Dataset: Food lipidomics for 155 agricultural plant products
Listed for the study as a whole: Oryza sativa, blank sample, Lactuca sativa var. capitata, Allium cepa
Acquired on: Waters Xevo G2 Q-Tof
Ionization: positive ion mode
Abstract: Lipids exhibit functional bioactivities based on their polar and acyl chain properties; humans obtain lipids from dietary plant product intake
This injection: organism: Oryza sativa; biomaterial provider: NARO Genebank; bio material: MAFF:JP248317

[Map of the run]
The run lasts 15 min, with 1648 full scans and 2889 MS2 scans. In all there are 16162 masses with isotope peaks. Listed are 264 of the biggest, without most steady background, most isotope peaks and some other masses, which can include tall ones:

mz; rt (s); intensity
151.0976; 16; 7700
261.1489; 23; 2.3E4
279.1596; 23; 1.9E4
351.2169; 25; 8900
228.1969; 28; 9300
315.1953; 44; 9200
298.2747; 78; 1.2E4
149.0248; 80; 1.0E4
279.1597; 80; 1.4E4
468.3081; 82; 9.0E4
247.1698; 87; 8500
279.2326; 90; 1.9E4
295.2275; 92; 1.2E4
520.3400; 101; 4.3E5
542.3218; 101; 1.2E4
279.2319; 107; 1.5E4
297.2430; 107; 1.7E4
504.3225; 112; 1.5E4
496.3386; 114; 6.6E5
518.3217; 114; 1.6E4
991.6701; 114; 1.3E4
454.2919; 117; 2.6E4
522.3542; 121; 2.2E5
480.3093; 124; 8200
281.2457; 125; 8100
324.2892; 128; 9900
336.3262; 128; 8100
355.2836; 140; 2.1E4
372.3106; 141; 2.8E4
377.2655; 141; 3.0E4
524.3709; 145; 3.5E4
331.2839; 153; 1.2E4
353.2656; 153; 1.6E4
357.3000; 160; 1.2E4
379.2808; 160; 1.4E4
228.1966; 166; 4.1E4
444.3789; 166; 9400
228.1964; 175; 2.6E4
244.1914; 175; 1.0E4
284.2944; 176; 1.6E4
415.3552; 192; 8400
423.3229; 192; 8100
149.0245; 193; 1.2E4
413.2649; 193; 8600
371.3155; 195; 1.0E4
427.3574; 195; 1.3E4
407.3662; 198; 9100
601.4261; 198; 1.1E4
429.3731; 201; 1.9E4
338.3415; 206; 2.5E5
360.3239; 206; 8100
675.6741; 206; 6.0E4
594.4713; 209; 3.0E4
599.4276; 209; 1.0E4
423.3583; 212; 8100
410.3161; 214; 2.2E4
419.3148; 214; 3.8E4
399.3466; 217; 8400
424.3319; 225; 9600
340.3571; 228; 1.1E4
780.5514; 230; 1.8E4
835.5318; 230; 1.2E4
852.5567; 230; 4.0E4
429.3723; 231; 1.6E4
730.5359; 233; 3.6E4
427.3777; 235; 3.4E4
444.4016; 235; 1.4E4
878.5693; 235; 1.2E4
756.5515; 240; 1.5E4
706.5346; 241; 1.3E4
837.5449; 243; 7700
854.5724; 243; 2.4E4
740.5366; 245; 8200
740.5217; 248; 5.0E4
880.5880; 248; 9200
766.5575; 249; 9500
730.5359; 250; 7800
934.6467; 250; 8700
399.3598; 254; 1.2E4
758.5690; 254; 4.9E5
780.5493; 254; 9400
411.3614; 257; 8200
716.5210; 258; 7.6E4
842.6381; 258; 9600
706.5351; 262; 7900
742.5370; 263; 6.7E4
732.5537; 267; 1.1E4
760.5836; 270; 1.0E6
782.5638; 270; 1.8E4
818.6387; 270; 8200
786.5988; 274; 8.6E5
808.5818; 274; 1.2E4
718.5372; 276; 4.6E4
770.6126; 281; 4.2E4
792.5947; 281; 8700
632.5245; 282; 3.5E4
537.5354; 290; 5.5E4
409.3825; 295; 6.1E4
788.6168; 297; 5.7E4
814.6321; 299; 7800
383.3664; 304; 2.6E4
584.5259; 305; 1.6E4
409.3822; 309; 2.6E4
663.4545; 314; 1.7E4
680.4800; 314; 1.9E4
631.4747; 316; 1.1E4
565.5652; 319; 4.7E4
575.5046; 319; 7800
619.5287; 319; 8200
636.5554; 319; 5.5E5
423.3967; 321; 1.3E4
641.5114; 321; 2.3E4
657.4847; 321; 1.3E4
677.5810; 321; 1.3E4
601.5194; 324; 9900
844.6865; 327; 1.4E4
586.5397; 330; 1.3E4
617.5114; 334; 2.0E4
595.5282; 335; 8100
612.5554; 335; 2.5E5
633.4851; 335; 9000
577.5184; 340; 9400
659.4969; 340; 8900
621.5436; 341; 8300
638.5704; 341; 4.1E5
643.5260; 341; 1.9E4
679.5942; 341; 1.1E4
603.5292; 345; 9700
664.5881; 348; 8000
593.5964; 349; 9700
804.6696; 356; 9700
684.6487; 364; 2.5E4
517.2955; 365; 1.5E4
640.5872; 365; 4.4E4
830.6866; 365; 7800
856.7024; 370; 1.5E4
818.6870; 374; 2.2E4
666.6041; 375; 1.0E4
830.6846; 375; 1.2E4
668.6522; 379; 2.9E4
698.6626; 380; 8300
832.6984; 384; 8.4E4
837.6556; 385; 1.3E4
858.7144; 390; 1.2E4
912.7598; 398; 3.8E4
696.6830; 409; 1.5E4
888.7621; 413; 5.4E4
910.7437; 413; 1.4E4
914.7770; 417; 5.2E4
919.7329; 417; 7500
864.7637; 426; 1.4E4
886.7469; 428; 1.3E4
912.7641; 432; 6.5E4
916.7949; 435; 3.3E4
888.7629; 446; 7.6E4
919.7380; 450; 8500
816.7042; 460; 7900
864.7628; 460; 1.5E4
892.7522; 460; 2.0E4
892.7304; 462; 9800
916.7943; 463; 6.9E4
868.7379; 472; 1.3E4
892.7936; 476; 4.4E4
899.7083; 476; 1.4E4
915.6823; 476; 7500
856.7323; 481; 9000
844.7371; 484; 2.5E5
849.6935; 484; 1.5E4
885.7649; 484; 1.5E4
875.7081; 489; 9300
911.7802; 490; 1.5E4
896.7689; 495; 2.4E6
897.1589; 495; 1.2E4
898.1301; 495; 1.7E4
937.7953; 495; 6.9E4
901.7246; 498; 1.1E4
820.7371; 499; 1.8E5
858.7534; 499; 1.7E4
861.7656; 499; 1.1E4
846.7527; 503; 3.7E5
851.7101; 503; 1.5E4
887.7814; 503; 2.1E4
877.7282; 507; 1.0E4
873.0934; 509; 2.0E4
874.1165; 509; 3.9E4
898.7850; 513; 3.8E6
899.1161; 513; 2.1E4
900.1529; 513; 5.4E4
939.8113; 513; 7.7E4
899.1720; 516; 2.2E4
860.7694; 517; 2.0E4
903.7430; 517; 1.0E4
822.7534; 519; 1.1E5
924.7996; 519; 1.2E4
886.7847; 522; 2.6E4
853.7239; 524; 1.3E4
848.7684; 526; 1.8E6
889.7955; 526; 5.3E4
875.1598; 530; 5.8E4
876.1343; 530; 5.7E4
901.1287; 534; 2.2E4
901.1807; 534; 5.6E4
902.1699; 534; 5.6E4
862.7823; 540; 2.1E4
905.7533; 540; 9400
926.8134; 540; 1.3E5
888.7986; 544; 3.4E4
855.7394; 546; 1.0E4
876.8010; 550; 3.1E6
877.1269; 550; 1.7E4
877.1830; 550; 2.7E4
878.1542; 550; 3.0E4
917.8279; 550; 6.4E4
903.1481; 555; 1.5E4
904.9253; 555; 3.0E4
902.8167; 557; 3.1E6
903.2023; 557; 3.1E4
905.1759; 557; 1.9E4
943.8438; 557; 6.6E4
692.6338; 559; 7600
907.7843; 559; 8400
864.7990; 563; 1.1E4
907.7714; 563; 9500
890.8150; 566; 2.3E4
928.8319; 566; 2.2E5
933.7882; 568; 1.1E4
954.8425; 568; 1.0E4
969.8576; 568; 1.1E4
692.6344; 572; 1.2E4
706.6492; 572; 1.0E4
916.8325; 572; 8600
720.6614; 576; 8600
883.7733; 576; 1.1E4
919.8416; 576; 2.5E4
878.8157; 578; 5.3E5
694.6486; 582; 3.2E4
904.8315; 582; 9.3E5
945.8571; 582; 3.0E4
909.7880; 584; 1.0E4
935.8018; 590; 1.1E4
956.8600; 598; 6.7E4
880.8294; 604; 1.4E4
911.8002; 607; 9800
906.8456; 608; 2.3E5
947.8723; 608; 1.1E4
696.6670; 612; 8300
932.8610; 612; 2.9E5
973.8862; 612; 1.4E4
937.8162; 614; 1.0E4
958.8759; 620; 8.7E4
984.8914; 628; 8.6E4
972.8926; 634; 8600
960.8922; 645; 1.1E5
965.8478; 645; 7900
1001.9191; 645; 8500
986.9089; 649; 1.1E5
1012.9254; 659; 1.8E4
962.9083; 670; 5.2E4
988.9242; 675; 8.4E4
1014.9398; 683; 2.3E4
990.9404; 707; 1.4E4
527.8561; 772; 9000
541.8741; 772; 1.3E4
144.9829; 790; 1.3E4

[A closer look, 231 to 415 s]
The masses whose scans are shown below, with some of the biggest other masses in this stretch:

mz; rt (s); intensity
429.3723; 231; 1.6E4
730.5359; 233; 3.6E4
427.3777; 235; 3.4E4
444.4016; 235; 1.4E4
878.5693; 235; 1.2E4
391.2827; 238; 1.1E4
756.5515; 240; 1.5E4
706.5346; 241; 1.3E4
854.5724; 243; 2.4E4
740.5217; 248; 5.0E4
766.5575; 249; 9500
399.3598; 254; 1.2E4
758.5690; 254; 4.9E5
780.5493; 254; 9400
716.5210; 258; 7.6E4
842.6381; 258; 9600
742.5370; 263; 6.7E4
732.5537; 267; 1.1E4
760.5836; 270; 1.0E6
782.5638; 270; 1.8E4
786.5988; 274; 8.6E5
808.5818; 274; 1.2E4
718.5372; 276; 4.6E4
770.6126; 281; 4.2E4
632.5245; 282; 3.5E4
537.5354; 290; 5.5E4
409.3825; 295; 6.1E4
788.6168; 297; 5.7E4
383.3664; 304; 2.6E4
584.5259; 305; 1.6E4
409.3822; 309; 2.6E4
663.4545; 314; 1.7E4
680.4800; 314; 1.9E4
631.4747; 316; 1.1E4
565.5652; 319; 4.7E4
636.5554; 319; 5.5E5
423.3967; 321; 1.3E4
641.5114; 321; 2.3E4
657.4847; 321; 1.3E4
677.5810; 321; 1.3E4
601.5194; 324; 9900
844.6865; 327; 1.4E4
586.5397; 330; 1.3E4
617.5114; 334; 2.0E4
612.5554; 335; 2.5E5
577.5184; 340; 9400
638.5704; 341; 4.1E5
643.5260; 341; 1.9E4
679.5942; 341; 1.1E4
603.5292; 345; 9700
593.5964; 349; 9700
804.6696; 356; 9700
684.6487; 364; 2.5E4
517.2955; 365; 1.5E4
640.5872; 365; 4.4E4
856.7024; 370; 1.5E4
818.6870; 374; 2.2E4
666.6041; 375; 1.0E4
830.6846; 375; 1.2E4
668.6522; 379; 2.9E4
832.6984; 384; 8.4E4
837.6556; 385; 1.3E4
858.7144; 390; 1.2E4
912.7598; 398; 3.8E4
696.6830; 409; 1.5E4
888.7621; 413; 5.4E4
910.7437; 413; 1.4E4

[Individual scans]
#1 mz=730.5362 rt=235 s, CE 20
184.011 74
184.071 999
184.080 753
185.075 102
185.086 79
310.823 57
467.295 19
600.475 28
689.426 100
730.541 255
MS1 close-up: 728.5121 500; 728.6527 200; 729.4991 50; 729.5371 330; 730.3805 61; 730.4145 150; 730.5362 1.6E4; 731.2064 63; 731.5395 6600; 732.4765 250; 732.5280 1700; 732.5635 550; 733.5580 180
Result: The ion is C40H77NO8P+. A better scan would help confirm this.

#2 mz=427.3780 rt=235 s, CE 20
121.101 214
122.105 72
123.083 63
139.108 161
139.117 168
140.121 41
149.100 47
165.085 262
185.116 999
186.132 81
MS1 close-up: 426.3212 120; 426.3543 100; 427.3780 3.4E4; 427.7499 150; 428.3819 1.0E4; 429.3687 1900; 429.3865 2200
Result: Ion formula probably C26H51O4+. This ion alone may not settle the call.

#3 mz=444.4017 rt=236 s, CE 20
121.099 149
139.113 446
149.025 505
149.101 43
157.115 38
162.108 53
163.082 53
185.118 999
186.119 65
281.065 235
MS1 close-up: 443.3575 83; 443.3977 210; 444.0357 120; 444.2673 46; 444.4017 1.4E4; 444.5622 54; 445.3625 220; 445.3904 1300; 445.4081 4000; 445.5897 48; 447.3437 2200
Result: Likely formula C26H50O4 ([M+NH4]+, ion C26H54NO4+). A better scan would help confirm this.
Fragment ions: m/z 139.113 C9H15O+ | m/z 185.118 C10H17O3+
Structure candidates for C26H50O4 [M+NH4]+, most likely first: bis (2ethylhexyl) sebacate, CCCCC(CC)COC(=O)CCCCCCCCC(=O)OCC(CC)CCCC: 6% | Dioctyl sebacate, CCCCCCCCOC(=O)CCCCCCCCC(=O)OCCCCCCCC: 5% | not listed: 89%

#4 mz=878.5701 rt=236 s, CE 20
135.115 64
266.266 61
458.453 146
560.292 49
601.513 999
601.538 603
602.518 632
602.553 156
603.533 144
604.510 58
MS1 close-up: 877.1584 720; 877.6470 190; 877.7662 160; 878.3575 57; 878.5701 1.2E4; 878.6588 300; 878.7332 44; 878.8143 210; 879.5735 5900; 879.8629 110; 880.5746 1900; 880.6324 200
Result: The ion is C45H85NO13P+. A better scan would help confirm this.
Fragment ions: m/z 602.518 C38H68NO4+ | m/z 602.553 C39H72NO3+ | m/z 604.510 C34H71NO5P+

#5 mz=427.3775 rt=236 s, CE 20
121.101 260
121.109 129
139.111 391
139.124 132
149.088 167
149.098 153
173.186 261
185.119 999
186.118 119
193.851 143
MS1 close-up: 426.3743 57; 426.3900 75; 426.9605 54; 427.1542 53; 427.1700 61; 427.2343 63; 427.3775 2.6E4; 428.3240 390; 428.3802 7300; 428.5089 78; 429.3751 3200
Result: Comes out with scan 3, and together they fit one molecule, C26H50O4, as [M+NH4]+ there and [M+H]+ here. The ion is then C26H51O4+.

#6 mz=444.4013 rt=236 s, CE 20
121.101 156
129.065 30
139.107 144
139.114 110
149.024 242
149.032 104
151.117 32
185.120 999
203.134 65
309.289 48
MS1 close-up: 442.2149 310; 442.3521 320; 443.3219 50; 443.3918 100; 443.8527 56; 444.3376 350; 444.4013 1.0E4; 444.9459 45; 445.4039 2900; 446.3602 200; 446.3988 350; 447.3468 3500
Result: The ion is C26H54NO4+. A better scan would help confirm this.

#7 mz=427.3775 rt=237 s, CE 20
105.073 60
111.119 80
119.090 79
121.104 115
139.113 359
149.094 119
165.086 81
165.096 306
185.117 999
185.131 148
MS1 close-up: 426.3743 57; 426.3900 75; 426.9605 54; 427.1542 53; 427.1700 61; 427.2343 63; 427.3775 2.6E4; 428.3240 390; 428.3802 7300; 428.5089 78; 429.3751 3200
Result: Comes out with scan 3, and the two masses fit one molecule, C26H50O4, as [M+NH4]+ there and [M+H]+ here. The ion is then C26H51O4+.

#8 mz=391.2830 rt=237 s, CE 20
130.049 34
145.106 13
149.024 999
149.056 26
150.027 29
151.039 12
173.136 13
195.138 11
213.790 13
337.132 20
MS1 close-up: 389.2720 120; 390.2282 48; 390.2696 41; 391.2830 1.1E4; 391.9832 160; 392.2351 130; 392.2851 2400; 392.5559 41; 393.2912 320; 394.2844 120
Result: [M+H]+ of C24H38O4; a weak lead is Diisooctyl phthalate, CC(C)CCCCCOC(=O)c1ccccc1C(=O)OCCCCCC(C)C or something close to it.
Fragment ions: m/z 149.024 C8H5O3+

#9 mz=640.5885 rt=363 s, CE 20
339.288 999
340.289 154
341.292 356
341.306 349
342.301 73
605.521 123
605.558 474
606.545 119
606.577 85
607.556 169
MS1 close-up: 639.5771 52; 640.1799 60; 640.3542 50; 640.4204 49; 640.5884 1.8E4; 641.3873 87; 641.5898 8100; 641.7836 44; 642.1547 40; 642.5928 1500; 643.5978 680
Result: The ion is C39H78NO5+. A better scan would help confirm this.

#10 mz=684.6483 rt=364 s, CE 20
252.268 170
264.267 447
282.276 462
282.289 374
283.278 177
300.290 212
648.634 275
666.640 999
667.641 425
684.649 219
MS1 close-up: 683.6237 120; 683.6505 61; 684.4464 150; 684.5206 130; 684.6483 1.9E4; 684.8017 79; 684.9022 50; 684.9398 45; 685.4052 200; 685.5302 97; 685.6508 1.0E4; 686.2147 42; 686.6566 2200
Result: The ion is C42H86NO5+. A better scan would help confirm this.

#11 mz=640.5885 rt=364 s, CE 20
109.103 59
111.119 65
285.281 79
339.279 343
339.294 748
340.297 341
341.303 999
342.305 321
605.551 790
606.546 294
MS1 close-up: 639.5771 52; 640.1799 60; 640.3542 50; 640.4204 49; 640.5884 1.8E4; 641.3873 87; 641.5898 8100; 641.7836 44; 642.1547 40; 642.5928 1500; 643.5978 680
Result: The ion is C39H78NO5+. Likely class: Glycerolipids. A better scan would help confirm this.
Fragment ions: m/z 285.281 C18H37O2+ | m/z 605.551 C39H73O4+ (loss of H2O + NH3) | m/z 606.546 C38H72NO4+

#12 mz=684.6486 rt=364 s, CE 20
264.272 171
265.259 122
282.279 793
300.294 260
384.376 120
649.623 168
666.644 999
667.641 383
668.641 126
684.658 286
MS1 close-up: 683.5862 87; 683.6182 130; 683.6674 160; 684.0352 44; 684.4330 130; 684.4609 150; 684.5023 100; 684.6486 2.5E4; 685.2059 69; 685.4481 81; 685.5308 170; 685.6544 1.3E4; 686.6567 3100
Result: The ion is C42H86NO5+. A better scan would help confirm this.

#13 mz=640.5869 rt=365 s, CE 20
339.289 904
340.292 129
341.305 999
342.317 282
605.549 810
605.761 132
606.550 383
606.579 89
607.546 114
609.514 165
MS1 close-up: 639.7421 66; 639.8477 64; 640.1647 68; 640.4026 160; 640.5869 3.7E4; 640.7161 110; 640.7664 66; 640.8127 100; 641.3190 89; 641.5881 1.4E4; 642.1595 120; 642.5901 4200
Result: The ion is C39H78NO5+. A better scan would help confirm this.

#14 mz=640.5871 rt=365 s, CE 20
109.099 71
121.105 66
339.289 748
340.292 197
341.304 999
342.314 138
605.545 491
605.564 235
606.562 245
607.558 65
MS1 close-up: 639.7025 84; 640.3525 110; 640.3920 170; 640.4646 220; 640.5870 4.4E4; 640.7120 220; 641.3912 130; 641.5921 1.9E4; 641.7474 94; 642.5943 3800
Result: The ion is C39H78NO5+. A better scan would help confirm this.

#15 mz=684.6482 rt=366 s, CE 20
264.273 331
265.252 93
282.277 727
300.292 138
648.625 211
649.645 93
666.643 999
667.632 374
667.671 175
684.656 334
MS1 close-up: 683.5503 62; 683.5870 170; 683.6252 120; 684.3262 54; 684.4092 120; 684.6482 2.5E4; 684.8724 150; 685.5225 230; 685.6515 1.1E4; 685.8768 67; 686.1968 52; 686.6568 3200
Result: The ion is C42H86NO5+. A better scan would help confirm this.

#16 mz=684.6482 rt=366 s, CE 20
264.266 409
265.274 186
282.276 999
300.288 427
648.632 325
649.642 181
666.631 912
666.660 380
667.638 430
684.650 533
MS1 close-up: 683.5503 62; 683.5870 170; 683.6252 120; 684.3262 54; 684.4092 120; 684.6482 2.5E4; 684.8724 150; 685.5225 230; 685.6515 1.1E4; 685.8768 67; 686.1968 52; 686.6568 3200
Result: The ion is C42H86NO5+.

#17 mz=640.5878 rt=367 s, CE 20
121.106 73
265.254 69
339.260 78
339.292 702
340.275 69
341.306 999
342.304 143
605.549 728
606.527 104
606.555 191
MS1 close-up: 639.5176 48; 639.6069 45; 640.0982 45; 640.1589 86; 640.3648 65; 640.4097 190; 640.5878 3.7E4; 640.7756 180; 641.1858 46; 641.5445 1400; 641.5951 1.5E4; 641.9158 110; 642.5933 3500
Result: Ion formula probably C39H78NO5+.
Fragment ions: m/z 265.254 C18H33O+ | m/z 339.292 C21H39O3+ | m/z 341.306 C21H41O3+ | m/z 342.304 C20H40NO3+

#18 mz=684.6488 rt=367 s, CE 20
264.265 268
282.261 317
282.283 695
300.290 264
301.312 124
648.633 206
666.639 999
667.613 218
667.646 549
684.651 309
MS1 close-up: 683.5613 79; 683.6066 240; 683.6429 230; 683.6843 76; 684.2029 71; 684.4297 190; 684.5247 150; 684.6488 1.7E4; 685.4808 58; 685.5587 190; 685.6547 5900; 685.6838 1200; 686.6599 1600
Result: The ion is C42H86NO5+. A better scan would help confirm this.

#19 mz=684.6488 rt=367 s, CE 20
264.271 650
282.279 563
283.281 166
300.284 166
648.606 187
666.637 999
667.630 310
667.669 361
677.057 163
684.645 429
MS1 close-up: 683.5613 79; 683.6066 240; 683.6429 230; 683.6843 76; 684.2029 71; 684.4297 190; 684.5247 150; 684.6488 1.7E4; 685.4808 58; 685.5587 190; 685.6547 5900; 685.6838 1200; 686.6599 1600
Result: The ion is C42H86NO5+.

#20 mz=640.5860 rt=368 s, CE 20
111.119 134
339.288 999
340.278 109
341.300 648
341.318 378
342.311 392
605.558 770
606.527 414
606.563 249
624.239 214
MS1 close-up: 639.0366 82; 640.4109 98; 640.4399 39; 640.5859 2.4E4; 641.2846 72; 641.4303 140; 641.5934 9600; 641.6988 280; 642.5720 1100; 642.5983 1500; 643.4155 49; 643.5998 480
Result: The ion is C39H78NO5+. A better scan would help confirm this.

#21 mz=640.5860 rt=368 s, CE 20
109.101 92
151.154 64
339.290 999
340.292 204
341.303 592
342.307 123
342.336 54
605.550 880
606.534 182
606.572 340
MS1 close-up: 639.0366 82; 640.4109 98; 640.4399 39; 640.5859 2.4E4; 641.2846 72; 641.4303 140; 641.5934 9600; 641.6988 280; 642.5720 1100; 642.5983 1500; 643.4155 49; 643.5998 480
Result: The ion is C39H78NO5+. A better scan would help confirm this.

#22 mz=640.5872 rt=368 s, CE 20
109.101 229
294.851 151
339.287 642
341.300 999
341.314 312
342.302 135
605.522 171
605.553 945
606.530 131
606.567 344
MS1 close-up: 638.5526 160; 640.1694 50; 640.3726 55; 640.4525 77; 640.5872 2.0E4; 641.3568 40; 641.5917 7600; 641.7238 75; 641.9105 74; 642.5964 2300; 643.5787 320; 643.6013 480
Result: The ion is C39H78NO5+. A better scan would help confirm this.

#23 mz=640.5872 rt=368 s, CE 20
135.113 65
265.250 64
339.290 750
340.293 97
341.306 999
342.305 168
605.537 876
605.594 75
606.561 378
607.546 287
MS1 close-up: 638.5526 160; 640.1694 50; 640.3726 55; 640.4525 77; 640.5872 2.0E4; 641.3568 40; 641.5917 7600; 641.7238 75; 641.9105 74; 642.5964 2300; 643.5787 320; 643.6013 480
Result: Likely formula C39H74O5 ([M+NH4]+, ion C39H78NO5+). A better scan would help confirm this.
Fragment ions: m/z 339.290 C21H39O3+ | m/z 341.306 C21H41O3+

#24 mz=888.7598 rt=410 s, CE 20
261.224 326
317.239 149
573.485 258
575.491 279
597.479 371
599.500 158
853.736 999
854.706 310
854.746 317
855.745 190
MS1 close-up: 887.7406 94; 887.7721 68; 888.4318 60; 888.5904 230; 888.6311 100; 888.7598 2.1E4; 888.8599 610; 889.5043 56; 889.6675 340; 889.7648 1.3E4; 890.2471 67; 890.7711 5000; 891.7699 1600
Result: Ion formula probably C55H102NO7+.
Fragment ions: m/z 261.224 C18H29O+ | m/z 317.239 C20H31NO2+• | m/z 575.491 C33H67O7+ | m/z 597.479 C35H65O7+ | m/z 853.736 C55H97O6+ (loss of H2O + NH3) | m/z 854.746 C55H98O6+•

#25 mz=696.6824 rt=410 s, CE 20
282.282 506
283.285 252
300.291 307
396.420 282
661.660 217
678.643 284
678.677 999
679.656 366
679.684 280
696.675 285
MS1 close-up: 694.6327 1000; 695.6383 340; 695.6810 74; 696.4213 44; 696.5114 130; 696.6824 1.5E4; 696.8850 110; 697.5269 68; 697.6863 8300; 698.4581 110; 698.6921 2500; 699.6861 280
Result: Ion formula probably C44H90NO4+.
Fragment ions: m/z 282.282 C18H36NO+ | m/z 300.291 C18H38NO2+ | m/z 678.677 C44H88NO3+ (loss of H2O)

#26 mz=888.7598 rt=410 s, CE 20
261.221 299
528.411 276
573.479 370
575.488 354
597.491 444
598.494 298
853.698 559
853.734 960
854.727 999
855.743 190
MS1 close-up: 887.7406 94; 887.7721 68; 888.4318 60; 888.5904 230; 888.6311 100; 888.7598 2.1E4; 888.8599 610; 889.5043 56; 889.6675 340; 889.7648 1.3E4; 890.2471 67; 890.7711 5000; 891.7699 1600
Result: Ion formula probably C55H102NO7+. A better scan would help confirm this.
Fragment ions: m/z 575.488 C33H67O7+ | m/z 853.734 C55H97O6+ (loss of H2O + NH3) | m/z 854.727 C54H96NO6+

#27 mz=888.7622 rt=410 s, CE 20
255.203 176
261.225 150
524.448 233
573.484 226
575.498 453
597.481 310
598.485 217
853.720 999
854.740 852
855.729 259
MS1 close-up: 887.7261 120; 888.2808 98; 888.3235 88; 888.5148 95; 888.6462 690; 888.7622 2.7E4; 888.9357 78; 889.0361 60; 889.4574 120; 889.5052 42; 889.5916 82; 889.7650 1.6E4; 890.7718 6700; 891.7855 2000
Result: The ion is C55H102NO7+. A better scan would help confirm this.

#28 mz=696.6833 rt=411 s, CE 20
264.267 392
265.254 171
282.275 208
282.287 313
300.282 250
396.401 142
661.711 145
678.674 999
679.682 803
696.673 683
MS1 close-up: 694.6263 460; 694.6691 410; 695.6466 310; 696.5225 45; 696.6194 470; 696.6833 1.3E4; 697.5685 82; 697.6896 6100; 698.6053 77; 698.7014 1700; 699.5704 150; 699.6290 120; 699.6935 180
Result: The ion is C44H90NO4+. A better scan would help confirm this.

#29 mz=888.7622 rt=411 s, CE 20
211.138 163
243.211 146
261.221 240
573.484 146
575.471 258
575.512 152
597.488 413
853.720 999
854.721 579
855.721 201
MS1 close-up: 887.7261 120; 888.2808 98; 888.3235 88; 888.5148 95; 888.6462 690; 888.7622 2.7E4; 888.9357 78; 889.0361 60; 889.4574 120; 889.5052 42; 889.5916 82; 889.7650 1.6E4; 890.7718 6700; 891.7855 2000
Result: Ion formula probably C55H102NO7+. A better scan would help confirm this.

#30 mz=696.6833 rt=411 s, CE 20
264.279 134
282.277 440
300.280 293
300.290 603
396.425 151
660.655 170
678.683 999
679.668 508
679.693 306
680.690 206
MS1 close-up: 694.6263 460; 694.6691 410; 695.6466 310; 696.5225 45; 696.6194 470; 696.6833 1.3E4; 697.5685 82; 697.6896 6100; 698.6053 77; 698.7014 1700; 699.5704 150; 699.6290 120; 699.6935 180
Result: Likely formula C44H89NO4 ([M+H]+, ion C44H90NO4+).
Fragment ions: m/z 300.290 C18H38NO2+ | m/z 396.425 C26H54NO+ | m/z 678.683 C44H88NO3+ (loss of H2O) | m/z 679.668 C44H87O4+ (loss of NH3)

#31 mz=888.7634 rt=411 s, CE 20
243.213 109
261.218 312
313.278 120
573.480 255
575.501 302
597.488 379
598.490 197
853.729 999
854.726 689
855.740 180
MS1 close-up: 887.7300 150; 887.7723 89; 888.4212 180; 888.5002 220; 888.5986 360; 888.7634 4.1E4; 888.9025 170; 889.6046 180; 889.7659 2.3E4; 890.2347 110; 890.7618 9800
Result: Ion formula probably C55H102NO7+. A better scan would help confirm this.
Fragment ions: m/z 243.213 C18H27+ | m/z 313.278 C22H35N+• | m/z 853.729 C55H97O6+ (loss of H2O + NH3) | m/z 854.726 C54H96NO6+ | m/z 855.740 C54H97NO6+•

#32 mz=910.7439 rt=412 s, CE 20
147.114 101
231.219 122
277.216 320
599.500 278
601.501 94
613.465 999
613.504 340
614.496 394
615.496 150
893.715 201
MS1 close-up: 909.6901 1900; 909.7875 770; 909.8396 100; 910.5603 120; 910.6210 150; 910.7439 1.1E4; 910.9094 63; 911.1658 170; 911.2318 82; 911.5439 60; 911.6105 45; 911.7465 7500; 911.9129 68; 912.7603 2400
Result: The ion is C57H100NO7+. A better scan would help confirm this.

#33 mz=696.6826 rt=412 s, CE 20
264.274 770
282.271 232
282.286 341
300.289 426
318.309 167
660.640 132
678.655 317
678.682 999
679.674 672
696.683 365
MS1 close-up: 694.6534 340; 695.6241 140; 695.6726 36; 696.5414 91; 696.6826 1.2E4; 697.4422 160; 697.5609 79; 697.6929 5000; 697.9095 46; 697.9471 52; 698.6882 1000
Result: The ion is C44H90NO4+. A better scan would help confirm this.

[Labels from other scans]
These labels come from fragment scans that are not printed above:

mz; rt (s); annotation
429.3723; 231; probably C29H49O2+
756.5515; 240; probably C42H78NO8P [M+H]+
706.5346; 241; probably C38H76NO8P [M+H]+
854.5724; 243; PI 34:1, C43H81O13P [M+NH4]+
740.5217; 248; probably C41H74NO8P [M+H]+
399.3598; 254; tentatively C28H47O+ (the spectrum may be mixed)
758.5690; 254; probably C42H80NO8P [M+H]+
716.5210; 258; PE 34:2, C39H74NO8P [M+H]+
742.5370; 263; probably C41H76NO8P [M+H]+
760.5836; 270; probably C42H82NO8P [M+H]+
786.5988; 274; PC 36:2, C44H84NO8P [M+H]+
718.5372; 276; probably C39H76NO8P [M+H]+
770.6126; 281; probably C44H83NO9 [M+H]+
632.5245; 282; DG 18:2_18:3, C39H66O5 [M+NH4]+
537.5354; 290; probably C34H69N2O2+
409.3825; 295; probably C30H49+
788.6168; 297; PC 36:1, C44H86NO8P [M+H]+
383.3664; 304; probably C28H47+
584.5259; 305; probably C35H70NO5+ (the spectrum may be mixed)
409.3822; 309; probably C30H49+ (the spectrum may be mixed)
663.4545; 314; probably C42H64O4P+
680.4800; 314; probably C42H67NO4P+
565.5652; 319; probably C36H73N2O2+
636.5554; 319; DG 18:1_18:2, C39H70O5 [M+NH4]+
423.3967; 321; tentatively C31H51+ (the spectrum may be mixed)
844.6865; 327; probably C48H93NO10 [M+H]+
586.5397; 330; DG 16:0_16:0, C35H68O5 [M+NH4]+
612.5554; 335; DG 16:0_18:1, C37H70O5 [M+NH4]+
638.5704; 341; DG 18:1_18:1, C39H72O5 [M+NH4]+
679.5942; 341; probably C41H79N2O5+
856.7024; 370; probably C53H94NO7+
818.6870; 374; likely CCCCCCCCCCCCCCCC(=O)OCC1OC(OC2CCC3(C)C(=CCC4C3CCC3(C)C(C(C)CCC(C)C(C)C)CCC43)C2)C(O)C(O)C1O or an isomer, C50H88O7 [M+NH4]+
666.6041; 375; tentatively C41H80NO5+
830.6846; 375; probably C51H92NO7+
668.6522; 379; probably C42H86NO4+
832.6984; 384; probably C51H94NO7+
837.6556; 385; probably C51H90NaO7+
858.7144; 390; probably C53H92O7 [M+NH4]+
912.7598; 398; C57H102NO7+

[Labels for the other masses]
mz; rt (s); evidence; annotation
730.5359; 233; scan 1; probably C40H77NO8P+
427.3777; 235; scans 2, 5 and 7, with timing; probably [M+H]+ of the molecule that gives 444.4016 (C26H50O4)
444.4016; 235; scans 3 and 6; probably C26H50O4 [M+NH4]+
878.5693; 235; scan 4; probably C45H85NO13P+
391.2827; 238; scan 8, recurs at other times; tentatively Diisooctyl phthalate or an isomer, C24H38O4 [M+H]+, usually a lab contaminant (perhaps background, or a peak's tail)
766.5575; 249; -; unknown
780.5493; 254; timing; probably [M+Na]+ of the molecule that gives 758.5690 (C42H80NO8P)
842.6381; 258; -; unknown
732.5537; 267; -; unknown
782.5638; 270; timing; probably [M+Na]+ of the molecule that gives 760.5836 (C42H82NO8P)
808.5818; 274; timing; probably [M+Na]+ of the molecule that gives 786.5988 (PC 36:2)
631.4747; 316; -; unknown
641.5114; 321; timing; probably [M+Na]+ of the molecule that gives 636.5554 (DG 18:1_18:2)
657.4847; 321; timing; probably [M+K]+ of the molecule that gives 636.5554 (DG 18:1_18:2)
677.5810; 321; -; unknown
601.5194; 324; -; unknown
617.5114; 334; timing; probably [M+Na]+ of the molecule that gives 612.5554 (DG 16:0_18:1)
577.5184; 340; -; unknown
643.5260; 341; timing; probably [M+Na]+ of the molecule that gives 638.5704 (DG 18:1_18:1)
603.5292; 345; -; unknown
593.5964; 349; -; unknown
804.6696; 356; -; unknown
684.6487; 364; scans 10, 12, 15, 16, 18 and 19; probably C42H86NO5+
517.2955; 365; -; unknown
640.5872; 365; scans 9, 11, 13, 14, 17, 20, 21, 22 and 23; probably C39H74O5 [M+NH4]+
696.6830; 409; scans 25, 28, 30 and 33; probably C44H89NO4 [M+H]+
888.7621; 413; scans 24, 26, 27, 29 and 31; tentatively C55H102NO7+
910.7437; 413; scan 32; probably C57H100NO7+

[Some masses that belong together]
- At 235 s, 2 masses probably come from one molecule, C26H50O4: 444.4016 [M+NH4]+ and 427.3777 [M+H]+.
- At 254 s, 2 masses probably come from one molecule, C42H80NO8P: 758.5690 [M+H]+ and 780.5493 [M+Na]+.
- At 270 s, 2 masses probably come from one molecule, C42H82NO8P: 760.5836 [M+H]+ and 782.5638 [M+Na]+.
- At 274 s, 2 masses probably come from one molecule, PC 36:2 (C44H84NO8P): 786.5988 [M+H]+ and 808.5818 [M+Na]+.
- At 319 s, 3 masses probably come from one molecule, DG 18:1_18:2 (C39H70O5): 636.5554 [M+NH4]+, 641.5114 [M+Na]+ and 657.4847 [M+K]+.
- At 335 s, 2 masses probably come from one molecule, DG 16:0_18:1 (C37H70O5): 612.5554 [M+NH4]+ and 617.5114 [M+Na]+.
- At 341 s, 2 masses probably come from one molecule, DG 18:1_18:1 (C39H72O5): 638.5704 [M+NH4]+ and 643.5260 [M+Na]+.